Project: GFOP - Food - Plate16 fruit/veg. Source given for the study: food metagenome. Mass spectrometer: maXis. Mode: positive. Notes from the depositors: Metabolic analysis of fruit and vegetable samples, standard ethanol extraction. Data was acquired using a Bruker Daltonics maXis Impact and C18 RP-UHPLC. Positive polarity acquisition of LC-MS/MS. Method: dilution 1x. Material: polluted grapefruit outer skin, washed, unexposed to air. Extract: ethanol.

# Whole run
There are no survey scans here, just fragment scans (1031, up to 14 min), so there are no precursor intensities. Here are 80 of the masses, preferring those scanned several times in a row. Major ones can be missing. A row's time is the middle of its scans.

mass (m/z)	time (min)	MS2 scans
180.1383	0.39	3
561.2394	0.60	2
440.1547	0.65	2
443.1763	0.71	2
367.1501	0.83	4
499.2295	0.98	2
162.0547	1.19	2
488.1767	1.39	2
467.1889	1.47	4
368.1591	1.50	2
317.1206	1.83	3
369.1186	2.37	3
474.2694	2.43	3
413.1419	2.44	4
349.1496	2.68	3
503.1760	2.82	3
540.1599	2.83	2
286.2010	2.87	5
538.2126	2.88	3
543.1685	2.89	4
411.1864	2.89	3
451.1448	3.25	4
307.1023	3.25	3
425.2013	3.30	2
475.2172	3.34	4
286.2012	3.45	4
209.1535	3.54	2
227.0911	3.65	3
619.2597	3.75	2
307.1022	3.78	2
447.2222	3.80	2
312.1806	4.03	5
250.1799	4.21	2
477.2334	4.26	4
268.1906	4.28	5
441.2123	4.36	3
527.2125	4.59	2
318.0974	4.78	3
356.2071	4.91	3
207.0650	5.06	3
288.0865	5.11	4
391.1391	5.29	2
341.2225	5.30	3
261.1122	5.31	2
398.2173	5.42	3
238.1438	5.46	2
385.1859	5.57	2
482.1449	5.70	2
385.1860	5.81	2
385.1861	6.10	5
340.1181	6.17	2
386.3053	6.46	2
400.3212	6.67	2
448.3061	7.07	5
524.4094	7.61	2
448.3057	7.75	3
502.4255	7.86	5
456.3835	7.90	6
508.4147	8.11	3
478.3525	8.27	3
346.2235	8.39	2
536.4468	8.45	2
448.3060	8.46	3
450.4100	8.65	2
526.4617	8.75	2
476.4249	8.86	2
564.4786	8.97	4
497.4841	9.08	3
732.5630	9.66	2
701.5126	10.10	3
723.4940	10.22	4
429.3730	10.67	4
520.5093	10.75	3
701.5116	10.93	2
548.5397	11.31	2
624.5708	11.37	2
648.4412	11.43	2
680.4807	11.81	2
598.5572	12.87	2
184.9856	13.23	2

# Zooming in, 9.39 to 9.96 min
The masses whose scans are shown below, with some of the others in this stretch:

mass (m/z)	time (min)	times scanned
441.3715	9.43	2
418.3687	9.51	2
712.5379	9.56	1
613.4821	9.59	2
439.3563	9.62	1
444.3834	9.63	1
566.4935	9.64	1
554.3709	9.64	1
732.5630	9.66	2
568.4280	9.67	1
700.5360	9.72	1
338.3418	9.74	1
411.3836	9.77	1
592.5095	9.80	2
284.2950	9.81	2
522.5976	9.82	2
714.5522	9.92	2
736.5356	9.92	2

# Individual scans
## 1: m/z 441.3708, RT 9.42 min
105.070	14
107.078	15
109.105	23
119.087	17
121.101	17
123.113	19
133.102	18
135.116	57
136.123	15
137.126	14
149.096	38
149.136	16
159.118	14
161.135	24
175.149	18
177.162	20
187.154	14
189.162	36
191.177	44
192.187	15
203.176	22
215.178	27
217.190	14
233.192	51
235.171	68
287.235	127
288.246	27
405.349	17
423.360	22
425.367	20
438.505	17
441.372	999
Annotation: Neutral losses: H2O to 423.360, 2 H2O to 405.349. Fragments with one fitting formula: 149.096 C10H13O+, 135.116 C10H15+, 121.101 C9H13+, 105.070 C8H9+.

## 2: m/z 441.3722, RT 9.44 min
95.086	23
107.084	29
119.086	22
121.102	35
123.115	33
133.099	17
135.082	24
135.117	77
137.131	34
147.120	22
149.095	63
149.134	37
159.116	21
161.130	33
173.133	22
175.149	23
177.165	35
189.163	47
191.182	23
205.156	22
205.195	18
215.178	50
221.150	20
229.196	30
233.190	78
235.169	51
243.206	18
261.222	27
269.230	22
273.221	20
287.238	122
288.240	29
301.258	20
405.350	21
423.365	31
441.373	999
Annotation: Neutral losses: 2 H2O to 405.350. Fragments with one fitting formula: 159.116 C12H15+, 135.117 C10H15+.

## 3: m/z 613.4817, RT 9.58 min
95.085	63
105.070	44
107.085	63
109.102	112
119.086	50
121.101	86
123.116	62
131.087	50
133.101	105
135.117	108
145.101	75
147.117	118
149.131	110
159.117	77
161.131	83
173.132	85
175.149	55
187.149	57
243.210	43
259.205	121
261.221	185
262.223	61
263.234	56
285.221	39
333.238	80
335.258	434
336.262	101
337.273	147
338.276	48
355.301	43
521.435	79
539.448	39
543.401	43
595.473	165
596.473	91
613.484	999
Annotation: Composition C39H65O5+; not identified further. Class: Glycerolipids.
Peaks: 95.085 C7H11+ | 105.070 C8H9+ | 107.085 C8H11+ | 109.102 C8H13+ | 119.086 C9H11+ | 121.101 C9H13+ | 123.116 C9H15+ | 133.101 C10H13+ | 135.117 C10H15+ | 145.101 C11H13+ | 147.117 C11H15+ | 159.117 C12H15+ | 173.132 C13H17+ | 175.149 C13H19+ | 187.149 C14H19+ | 243.210 C18H27+ | 259.205 C18H27O+ | 261.221 C18H29O+ | 285.221 C20H29O+ | 335.258 C21H35O3+ | 337.273 C21H37O3+ | 521.435 C36H57O2+ loss of C3H8O3 | 595.473 C39H63O4+ loss of H2O | 613.484 precursor

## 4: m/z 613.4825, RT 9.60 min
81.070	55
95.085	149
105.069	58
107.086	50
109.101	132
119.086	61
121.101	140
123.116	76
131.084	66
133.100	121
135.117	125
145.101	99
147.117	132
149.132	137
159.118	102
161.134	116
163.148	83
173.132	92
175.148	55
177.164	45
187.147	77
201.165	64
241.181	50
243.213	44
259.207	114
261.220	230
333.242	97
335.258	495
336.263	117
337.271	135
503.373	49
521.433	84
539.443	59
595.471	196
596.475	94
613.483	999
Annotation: Ion C39H65O5+, likely [M+H]+ of C39H64O5; structure open. Class: Glycerolipids.
Peaks: 81.070 C6H9+ | 95.085 C7H11+ | 105.069 C8H9+ | 107.086 C8H11+ | 109.101 C8H13+ | 119.086 C9H11+ | 121.101 C9H13+ | 123.116 C9H15+ | 135.117 C10H15+ | 145.101 C11H13+ | 147.117 C11H15+ | 149.132 C11H17+ | 163.148 C12H19+ | 173.132 C13H17+ | 175.148 C13H19+ | 177.164 C13H21+ | 261.220 C18H29O+ | 333.242 C21H33O3+ | 335.258 C21H35O3+ | 503.373 C31H51O5+ | 521.433 C36H57O2+ loss of C3H8O3 | 595.471 C39H63O4+ loss of H2O | 613.483 precursor

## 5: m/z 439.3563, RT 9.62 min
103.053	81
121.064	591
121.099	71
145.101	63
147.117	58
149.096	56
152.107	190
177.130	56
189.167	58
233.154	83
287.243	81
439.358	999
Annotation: Fragments with one fitting formula: 152.107 C9H14NO+, 149.096 C10H13O+, 145.101 C11H13+.

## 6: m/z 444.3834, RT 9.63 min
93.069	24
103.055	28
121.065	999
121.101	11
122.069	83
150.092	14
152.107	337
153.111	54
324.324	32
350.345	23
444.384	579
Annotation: Tentative composition C29H50NO2+.
Peaks: 121.065 C8H9O+ | 152.107 C9H14NO+ | 444.384 precursor

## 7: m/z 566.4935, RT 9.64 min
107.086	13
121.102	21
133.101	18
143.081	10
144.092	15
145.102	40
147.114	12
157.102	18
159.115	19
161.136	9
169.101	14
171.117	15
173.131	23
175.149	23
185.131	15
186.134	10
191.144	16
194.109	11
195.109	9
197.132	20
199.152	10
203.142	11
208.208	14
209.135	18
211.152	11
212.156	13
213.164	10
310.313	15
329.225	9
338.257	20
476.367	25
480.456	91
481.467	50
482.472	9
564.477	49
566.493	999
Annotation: Tentative composition C38H64NO2+.

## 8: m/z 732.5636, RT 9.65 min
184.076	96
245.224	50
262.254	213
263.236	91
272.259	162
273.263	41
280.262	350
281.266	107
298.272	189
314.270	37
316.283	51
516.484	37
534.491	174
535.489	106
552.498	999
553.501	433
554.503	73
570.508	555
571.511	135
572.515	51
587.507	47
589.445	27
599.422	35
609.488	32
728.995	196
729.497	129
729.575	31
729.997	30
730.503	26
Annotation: Ion C40H78NO10+, likely [M+H]+ of C40H77NO10; structure open.

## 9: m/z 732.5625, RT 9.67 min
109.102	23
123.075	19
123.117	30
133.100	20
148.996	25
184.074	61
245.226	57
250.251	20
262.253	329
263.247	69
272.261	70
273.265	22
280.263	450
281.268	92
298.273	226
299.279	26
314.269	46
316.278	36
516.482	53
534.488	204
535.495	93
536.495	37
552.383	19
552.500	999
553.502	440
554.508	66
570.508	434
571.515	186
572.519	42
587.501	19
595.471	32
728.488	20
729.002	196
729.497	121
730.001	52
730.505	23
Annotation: Composition C40H78NO10+; not identified further. Class: Sphingolipids.
Peaks: 245.226 C18H29+ | 262.253 C18H32N+ | 280.263 C18H34NO+ | 298.273 C18H36NO2+ | 314.269 C18H36NO3+ | 534.488 C34H64NO3+ | 570.508 C34H68NO5+

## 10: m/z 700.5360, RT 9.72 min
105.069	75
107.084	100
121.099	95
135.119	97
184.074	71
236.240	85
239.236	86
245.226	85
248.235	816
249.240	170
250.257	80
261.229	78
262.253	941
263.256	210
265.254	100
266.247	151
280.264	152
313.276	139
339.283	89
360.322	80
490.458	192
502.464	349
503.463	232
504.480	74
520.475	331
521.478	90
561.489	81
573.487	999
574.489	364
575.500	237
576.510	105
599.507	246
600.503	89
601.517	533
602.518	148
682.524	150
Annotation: Neutral losses: H2O to 682.524.

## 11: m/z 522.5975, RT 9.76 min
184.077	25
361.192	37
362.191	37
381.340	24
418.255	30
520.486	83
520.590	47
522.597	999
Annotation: Tentative composition C36H76N+.

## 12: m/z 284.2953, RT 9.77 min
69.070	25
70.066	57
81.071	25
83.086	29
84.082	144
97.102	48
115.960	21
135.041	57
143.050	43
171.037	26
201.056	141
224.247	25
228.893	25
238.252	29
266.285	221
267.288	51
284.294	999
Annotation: Composition C18H38NO+; not identified further. A better scan would help confirm this.

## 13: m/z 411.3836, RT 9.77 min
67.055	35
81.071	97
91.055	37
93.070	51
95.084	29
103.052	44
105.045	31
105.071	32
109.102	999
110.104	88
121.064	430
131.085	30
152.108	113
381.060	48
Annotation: Fragments with one fitting formula: 109.102 C8H13+, 93.070 C7H9+.

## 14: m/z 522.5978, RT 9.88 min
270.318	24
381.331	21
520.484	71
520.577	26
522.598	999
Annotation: Tentative composition C36H76N+.

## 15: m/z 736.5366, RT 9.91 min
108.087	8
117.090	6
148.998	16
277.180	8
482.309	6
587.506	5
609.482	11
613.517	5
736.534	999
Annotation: Composition C40H75NNaO9+; not identified further. Another ion of the same compound would help confirm this.

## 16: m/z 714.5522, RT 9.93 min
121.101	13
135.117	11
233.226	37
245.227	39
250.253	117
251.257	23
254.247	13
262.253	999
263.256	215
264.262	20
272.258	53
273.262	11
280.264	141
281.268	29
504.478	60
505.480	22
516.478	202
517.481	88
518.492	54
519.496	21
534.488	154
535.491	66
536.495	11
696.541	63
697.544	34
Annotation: A weak lead: HexCer 34:2;O3, C40H75NO9, [M+H]+.
Peaks: 250.253 C17H32N+ | 262.253 C18H32N+ | 272.258 C16H34NO2+ | 280.264 C18H34NO+ | 504.478 C33H62NO2+ | 516.478 C34H62NO2+ | 518.492 C34H64NO2+ | 534.488 C34H64NO3+ | 696.541 C40H74NO8+ loss of H2O

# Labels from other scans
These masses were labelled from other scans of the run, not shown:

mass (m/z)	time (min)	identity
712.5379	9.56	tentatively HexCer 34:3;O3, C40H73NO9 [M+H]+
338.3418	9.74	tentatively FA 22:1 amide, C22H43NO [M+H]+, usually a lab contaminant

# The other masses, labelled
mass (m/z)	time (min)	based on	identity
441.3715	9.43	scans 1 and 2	unknown
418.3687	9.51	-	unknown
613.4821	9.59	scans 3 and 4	probably C39H64O5 [M+H]+
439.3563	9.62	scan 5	unknown
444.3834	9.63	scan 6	tentatively C29H50NO2+
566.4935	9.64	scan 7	tentatively C38H64NO2+
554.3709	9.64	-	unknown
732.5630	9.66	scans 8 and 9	probably C40H77NO10 [M+H]+
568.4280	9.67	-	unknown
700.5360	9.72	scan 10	unknown
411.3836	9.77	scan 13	unknown
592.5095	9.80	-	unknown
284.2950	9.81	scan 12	probably C18H38NO+
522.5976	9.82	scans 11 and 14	tentatively C36H76N+
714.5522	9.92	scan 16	tentatively HexCer 34:2;O3, C40H75NO9 [M+H]+
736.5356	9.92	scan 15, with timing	probably [M+Na]+ of the molecule that gives 714.5522 (tentatively HexCer 34:2;O3)

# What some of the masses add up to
- At 9.92 min, 2 masses probably come from one molecule, tentatively HexCer 34:2;O3 (C40H75NO9): 714.5522 [M+H]+ and 736.5356 [M+Na]+.